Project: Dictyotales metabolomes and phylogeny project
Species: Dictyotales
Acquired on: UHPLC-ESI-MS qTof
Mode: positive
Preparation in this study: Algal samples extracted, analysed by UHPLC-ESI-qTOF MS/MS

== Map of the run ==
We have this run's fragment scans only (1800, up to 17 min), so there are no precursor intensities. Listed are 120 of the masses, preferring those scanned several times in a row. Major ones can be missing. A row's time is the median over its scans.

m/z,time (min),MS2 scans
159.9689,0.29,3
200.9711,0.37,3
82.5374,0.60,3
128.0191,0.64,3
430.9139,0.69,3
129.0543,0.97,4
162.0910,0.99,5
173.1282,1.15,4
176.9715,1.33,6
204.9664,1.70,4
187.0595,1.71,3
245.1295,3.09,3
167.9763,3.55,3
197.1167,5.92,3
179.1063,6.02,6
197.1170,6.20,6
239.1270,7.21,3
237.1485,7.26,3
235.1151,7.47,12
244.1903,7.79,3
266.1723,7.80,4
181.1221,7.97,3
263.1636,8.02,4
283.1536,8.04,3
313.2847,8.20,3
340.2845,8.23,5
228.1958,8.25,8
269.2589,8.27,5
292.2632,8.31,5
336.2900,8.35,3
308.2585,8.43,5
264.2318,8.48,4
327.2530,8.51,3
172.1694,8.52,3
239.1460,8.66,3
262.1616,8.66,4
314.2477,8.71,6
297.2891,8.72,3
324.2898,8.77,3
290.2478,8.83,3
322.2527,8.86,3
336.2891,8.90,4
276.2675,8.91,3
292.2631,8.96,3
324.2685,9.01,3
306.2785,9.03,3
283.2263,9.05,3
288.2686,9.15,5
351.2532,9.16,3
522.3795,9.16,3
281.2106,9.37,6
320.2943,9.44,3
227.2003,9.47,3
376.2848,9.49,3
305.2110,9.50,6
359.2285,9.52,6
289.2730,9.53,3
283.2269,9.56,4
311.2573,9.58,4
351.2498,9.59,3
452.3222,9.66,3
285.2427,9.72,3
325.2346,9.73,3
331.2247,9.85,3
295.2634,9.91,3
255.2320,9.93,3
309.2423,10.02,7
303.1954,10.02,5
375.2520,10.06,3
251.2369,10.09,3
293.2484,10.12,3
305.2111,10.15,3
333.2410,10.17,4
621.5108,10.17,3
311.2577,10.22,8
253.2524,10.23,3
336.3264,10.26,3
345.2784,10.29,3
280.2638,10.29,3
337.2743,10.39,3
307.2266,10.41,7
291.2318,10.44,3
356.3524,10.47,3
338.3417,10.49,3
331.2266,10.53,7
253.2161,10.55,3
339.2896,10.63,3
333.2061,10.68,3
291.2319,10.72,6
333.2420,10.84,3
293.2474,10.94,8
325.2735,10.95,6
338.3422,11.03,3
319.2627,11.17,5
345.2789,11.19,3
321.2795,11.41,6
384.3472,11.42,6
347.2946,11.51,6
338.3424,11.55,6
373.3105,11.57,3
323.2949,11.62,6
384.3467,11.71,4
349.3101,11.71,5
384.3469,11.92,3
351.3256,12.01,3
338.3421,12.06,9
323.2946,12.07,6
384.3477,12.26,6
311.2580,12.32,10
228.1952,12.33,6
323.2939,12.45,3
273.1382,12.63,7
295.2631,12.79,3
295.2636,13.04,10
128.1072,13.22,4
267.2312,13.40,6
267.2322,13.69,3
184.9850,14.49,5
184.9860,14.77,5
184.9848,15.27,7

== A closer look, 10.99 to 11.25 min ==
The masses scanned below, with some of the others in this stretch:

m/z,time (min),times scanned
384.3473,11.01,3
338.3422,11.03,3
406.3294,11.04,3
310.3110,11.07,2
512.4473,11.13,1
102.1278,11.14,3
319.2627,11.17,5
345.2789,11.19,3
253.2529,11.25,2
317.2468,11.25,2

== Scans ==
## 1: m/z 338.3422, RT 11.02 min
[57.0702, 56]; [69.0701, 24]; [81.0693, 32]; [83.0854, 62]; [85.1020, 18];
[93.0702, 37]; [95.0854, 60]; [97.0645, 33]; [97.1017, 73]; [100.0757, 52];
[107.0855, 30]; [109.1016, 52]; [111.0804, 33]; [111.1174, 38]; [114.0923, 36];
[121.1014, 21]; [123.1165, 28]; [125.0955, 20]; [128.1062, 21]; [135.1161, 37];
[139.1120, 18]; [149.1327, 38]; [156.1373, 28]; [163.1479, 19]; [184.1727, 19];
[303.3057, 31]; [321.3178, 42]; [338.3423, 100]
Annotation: Ion formula C22H44NO+; adduct and structure open.
Annotated peaks:
57.0702 = C4H9+
69.0701 = C5H9+
81.0693 = C6H9+
83.0854 = C6H11+
85.1020 = C6H13+
93.0702 = C7H9+
95.0854 = C7H11+
97.0645 = C6H9O+
97.1017 = C7H13+
100.0757 = C5H10NO+
107.0855 = C8H11+
109.1016 = C8H13+
111.0804 = C7H11O+
111.1174 = C8H15+
114.0923 = C6H12NO+
121.1014 = C9H13+
123.1165 = C9H15+
125.0955 = C8H13O+
128.1062 = C7H14NO+
135.1161 = C10H15+
139.1120 = C9H15O+
149.1327 = C11H17+
156.1373 = C9H18NO+
163.1479 = C12H19+
303.3057 = C22H39+ (H2O + NH3 lost)
338.3423 = C22H44NO+ precursor

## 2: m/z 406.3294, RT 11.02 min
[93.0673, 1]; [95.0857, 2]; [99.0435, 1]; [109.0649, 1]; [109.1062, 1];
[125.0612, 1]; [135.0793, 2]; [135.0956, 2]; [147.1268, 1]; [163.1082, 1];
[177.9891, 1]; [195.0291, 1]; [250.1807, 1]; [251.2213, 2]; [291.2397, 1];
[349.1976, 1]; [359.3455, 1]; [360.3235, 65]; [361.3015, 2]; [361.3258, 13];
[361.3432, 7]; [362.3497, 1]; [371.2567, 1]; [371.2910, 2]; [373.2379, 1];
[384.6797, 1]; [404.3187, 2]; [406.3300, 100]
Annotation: Ion formula probably C25H44NO3+. This scan alone may not settle the call.

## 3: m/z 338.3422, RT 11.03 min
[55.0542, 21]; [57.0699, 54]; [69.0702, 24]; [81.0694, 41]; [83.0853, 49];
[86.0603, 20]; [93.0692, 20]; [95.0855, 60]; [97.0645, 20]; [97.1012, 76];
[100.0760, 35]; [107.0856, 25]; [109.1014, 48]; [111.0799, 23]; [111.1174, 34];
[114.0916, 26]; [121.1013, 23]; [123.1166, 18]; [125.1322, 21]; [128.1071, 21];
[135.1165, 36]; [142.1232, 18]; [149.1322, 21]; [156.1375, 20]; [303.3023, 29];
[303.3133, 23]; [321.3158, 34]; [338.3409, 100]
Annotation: Ion formula C22H44NO+; adduct and structure open. Class: Fatty Acyls.
Annotated peaks:
55.0542 = C4H7+
57.0699 = C4H9+
69.0702 = C5H9+
81.0694 = C6H9+
83.0853 = C6H11+
86.0603 = C4H8NO+
93.0692 = C7H9+
95.0855 = C7H11+
97.0645 = C6H9O+
97.1012 = C7H13+
100.0760 = C5H10NO+
107.0856 = C8H11+
109.1014 = C8H13+
111.0799 = C7H11O+
111.1174 = C8H15+
114.0916 = C6H12NO+
121.1013 = C9H13+
123.1166 = C9H15+
125.1322 = C9H17+
128.1071 = C7H14NO+
135.1165 = C10H15+
142.1232 = C8H16NO+
149.1322 = C11H17+
156.1375 = C9H18NO+
321.3158 = C22H41O+ (NH3 lost)
338.3409 = C22H44NO+ precursor

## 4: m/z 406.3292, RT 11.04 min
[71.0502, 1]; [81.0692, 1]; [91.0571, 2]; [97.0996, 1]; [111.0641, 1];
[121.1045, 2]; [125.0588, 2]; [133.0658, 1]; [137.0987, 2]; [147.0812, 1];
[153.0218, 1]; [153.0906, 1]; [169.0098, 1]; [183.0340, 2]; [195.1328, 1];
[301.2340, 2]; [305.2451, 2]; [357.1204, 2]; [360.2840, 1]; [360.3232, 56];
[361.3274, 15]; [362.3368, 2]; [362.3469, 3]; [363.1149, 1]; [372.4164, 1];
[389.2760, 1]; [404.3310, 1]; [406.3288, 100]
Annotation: Ion formula C25H44NO3+; adduct and structure open. This scan alone may not settle the call.

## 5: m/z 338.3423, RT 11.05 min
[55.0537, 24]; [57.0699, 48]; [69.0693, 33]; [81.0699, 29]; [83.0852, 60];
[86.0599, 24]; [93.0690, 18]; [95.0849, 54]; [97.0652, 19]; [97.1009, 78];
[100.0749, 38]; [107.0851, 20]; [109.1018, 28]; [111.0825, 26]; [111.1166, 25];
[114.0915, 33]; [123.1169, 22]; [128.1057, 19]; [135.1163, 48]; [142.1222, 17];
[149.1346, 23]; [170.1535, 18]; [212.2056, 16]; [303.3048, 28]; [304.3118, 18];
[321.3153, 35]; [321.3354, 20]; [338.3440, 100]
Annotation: C22H43NO, seen as [M+H]+: FA 22:1 amide.
Annotated peaks:
55.0537 = C4H7+
57.0699 = C4H9+
69.0693 = C5H9+
81.0699 = C6H9+
83.0852 = C6H11+
86.0599 = C4H8NO+
93.0690 = C7H9+
95.0849 = C7H11+
97.0652 = C6H9O+
97.1009 = C7H13+
100.0749 = C5H10NO+
107.0851 = C8H11+
109.1018 = C8H13+
111.1166 = C8H15+
114.0915 = C6H12NO+
123.1169 = C9H15+
135.1163 = C10H15+
142.1222 = C8H16NO+
170.1535 = C10H20NO+
303.3048 = C22H39+ (H2O + NH3 lost)
321.3153 = C22H41O+ (NH3 lost)
338.3440 = C22H44NO+ precursor

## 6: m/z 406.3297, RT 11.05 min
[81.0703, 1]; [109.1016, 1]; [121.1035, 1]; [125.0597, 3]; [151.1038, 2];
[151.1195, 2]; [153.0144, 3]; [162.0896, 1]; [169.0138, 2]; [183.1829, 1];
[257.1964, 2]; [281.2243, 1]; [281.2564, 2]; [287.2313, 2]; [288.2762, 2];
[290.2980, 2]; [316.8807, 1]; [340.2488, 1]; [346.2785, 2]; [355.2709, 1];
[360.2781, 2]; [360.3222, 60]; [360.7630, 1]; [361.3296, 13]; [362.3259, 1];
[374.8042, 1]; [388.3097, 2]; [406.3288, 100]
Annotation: Likely formula C23H45NO3 ([M+Na]+, ion C23H45NNaO3+). Another ion of the same compound would help confirm this.
Annotated peaks:
125.0597 = C7H9O2+
360.3222 = C22H43NNaO+ (CH2O2 lost)
406.3288 = C23H45NNaO3+ precursor

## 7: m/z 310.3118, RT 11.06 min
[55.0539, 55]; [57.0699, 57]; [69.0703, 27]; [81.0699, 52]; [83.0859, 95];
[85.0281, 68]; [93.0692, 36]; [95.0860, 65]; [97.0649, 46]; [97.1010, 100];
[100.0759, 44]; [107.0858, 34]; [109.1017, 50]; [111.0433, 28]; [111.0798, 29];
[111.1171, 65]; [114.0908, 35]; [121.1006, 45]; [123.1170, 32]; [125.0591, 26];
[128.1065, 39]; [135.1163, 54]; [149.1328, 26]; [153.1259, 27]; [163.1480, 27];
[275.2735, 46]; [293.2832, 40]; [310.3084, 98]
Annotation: Tentatively the lipid FA 20:1 amide (C20H39NO, [M+H]+). This scan alone may not settle the call.
Annotated peaks:
55.0539 = C4H7+
57.0699 = C4H9+
69.0703 = C5H9+
81.0699 = C6H9+
83.0859 = C6H11+
93.0692 = C7H9+
95.0860 = C7H11+
97.0649 = C6H9O+
97.1010 = C7H13+
100.0759 = C5H10NO+
107.0858 = C8H11+
109.1017 = C8H13+
111.0798 = C7H11O+
111.1171 = C8H15+
114.0908 = C6H12NO+
121.1006 = C9H13+
123.1170 = C9H15+
128.1065 = C7H14NO+
135.1163 = C10H15+
149.1328 = C11H17+
163.1480 = C12H19+
275.2735 = C20H35+ (H2O + NH3 lost)
293.2832 = C20H37O+ (NH3 lost)
310.3084 = C20H40NO+ precursor

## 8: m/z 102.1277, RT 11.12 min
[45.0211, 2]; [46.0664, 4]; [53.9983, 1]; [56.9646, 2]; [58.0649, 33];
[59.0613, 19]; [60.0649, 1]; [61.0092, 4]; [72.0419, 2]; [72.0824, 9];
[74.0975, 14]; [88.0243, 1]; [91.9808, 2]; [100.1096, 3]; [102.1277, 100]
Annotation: Ion formula C6H16N+; adduct and structure open. This scan alone may not settle the call.

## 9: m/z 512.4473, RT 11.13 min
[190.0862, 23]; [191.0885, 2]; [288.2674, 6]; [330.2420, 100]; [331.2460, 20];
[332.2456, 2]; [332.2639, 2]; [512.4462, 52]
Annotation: Formula candidates: C34H58NO2+, score 0.49. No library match.

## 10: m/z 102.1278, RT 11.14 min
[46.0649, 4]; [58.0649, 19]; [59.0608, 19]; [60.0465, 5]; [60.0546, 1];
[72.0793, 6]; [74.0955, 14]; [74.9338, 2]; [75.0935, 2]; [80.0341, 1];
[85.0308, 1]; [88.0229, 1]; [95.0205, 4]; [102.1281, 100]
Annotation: Ion formula C6H16N+; adduct and structure open. This scan alone may not settle the call.
Annotated peaks:
46.0649 = C2H8N+ (C4H8 lost)
58.0649 = C3H8N+ (C3H8 lost)
74.0955 = C4H12N+ (C2H4 lost)
102.1281 = C6H16N+ precursor

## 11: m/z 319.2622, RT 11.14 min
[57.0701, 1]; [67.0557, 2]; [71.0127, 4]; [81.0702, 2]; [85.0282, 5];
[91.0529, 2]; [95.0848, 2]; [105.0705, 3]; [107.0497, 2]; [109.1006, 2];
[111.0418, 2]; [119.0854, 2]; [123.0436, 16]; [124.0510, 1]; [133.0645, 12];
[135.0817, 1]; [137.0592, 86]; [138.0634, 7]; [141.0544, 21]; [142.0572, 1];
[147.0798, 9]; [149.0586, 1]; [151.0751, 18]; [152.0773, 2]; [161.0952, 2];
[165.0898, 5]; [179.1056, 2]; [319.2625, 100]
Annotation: Ion formula probably C21H35O2+.
Annotated peaks:
71.0127 = C3H3O2+
85.0282 = C4H5O2+
123.0436 = C7H7O2+
133.0645 = C9H9O+
137.0592 = C8H9O2+
147.0798 = C10H11O+
151.0751 = C9H11O2+
319.2625 = C21H35O2+ precursor

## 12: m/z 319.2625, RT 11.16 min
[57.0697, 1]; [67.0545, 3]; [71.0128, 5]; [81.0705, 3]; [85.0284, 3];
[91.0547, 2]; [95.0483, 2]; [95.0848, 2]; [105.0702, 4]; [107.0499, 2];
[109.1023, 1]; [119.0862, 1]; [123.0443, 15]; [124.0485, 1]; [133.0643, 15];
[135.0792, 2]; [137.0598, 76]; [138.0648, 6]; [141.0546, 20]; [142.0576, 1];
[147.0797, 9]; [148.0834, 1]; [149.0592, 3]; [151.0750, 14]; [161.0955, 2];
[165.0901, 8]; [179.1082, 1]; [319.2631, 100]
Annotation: Ion formula probably C21H35O2+.
Annotated peaks:
67.0545 = C5H7+
71.0128 = C3H3O2+
81.0705 = C6H9+
85.0284 = C4H5O2+
105.0702 = C8H9+
123.0443 = C7H7O2+
133.0643 = C9H9O+
137.0598 = C8H9O2+
147.0797 = C10H11O+
151.0750 = C9H11O2+
165.0901 = C10H13O2+
319.2631 = C21H35O2+ precursor

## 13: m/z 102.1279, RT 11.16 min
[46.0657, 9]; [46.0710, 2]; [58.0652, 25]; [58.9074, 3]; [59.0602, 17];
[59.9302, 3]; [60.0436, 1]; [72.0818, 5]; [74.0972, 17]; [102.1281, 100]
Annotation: [M+H]+ of C6H15N; best candidate, uncertain: Triethylamine, CCN(CC)CC. This scan alone may not settle the call.
Annotated peaks:
46.0657 = C2H8N+ (C4H8 lost)
58.0652 = C3H8N+ (C3H8 lost)
74.0972 = C4H12N+ (C2H4 lost)
102.1281 = C6H16N+ precursor
Structure candidates for C6H15N [M+H]+, most likely first:
61% Triethylamine, CCN(CC)CC
39% not listed

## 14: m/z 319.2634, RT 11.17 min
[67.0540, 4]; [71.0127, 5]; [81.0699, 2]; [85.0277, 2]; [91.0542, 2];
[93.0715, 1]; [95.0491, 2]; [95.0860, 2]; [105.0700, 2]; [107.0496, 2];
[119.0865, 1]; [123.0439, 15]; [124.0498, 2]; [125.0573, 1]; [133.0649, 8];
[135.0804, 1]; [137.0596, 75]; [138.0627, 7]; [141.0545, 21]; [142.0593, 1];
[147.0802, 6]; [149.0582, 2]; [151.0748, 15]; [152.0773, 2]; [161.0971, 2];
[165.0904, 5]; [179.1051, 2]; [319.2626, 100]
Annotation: Ion formula probably C21H35O2+.
Annotated peaks:
67.0540 = C5H7+
71.0127 = C3H3O2+
123.0439 = C7H7O2+
133.0649 = C9H9O+
137.0596 = C8H9O2+
147.0802 = C10H11O+
151.0748 = C9H11O2+
165.0904 = C10H13O2+
319.2626 = C21H35O2+ precursor

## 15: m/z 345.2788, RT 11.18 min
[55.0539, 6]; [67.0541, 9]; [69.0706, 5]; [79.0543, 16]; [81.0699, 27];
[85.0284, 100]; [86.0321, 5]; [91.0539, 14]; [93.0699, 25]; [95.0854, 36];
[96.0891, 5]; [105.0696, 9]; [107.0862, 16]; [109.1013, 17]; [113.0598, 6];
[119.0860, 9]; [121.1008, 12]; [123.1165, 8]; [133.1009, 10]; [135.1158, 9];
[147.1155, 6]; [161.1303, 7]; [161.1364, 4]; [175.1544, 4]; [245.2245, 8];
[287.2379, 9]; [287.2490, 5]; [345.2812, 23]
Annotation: Ion formula probably C23H37O2+.
Annotated peaks:
55.0539 = C4H7+
67.0541 = C5H7+
69.0706 = C5H9+
79.0543 = C6H7+
81.0699 = C6H9+
85.0284 = C4H5O2+
91.0539 = C7H7+
93.0699 = C7H9+
95.0854 = C7H11+
105.0696 = C8H9+
107.0862 = C8H11+
109.1013 = C8H13+
113.0598 = C6H9O2+
119.0860 = C9H11+
121.1008 = C9H13+
123.1165 = C9H15+
133.1009 = C10H13+
287.2379 = C20H31O+ (C3H6O lost)
345.2812 = C23H37O2+ precursor

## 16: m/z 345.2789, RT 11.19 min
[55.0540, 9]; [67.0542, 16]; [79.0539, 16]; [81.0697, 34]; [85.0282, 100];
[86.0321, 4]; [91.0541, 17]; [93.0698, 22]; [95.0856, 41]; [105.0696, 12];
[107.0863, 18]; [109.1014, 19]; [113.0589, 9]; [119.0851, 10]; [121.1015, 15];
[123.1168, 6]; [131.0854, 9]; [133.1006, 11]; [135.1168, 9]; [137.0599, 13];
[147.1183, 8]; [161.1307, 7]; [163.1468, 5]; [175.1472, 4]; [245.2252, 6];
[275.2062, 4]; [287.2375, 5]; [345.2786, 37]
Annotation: Ion formula probably C23H37O2+.
Annotated peaks:
55.0540 = C4H7+
67.0542 = C5H7+
79.0539 = C6H7+
81.0697 = C6H9+
85.0282 = C4H5O2+
91.0541 = C7H7+
93.0698 = C7H9+
95.0856 = C7H11+
105.0696 = C8H9+
107.0863 = C8H11+
109.1014 = C8H13+
113.0589 = C6H9O2+
119.0851 = C9H11+
121.1015 = C9H13+
123.1168 = C9H15+
131.0854 = C10H11+
133.1006 = C10H13+
135.1168 = C10H15+
137.0599 = C8H9O2+
175.1472 = C13H19+
245.2252 = C18H29+
287.2375 = C20H31O+ (C3H6O lost)
345.2786 = C23H37O2+ precursor

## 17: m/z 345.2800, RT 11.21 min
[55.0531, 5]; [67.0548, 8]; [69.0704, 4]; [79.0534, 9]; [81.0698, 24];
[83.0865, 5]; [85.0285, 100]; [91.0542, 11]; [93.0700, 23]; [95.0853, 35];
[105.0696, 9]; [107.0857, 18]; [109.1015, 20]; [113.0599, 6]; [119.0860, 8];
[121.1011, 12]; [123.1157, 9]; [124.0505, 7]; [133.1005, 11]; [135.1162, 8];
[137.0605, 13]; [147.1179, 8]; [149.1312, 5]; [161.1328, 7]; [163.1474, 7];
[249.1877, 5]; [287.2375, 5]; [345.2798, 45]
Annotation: Ion formula probably C23H37O2+.
Annotated peaks:
67.0548 = C5H7+
69.0704 = C5H9+
79.0534 = C6H7+
81.0698 = C6H9+
83.0865 = C6H11+
85.0285 = C4H5O2+
91.0542 = C7H7+
93.0700 = C7H9+
95.0853 = C7H11+
105.0696 = C8H9+
107.0857 = C8H11+
109.1015 = C8H13+
113.0599 = C6H9O2+
119.0860 = C9H11+
121.1011 = C9H13+
133.1005 = C10H13+
135.1162 = C10H15+
137.0605 = C8H9O2+
161.1328 = C12H17+
163.1474 = C12H19+
287.2375 = C20H31O+ (C3H6O lost)
345.2798 = C23H37O2+ precursor

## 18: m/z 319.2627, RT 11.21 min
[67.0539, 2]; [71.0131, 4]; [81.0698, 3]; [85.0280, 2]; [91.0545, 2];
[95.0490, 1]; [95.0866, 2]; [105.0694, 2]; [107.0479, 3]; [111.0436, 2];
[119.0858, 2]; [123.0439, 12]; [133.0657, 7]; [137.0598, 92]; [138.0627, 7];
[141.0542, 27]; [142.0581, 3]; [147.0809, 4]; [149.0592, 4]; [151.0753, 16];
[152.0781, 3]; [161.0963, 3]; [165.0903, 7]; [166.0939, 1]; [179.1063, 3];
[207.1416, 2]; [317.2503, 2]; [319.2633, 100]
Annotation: Ion formula probably C21H35O2+.
Annotated peaks:
71.0131 = C3H3O2+
123.0439 = C7H7O2+
133.0657 = C9H9O+
137.0598 = C8H9O2+
147.0809 = C10H11O+
149.0592 = C9H9O2+
151.0753 = C9H11O2+
165.0903 = C10H13O2+
319.2633 = C21H35O2+ precursor

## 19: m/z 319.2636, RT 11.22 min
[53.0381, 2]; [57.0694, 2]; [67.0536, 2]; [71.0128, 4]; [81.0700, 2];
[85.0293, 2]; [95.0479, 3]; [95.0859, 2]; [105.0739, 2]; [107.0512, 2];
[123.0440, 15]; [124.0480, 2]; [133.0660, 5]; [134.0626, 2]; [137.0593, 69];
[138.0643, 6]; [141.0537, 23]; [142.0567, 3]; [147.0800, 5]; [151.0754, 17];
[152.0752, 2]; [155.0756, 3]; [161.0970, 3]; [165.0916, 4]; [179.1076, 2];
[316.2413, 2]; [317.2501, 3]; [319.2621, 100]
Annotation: Ion formula probably C21H35O2+.
Annotated peaks:
71.0128 = C3H3O2+
123.0440 = C7H7O2+
137.0593 = C8H9O2+
147.0800 = C10H11O+
151.0754 = C9H11O2+
161.0970 = C11H13O+
165.0916 = C10H13O2+
319.2621 = C21H35O2+ precursor

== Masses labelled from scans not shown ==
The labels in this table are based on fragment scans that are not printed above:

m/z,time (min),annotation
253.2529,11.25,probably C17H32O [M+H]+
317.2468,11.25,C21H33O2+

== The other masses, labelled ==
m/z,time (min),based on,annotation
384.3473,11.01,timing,probably [M+H]+ of the molecule that gives 406.3294 (C23H45NO3)
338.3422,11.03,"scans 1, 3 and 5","putatively FA 22:1 amide, C22H43NO [M+H]+, usually a lab contaminant"
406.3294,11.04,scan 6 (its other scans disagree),probably C23H45NO3 [M+Na]+
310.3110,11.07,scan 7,"tentatively FA 20:1 amide, C20H39NO [M+H]+"
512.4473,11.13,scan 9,unknown
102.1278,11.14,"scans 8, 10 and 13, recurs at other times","tentatively Triethylamine, C6H15N [M+H]+, usually a lab contaminant (perhaps background, or a peak's tail)"
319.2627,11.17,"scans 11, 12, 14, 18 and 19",tentatively C21H35O2+
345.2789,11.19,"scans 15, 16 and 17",tentatively C23H37O2+

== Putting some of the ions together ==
- At 11.04 min, 2 masses probably come from one molecule, C23H45NO3: 406.3294 [M+Na]+ and 384.3473 [M+H]+.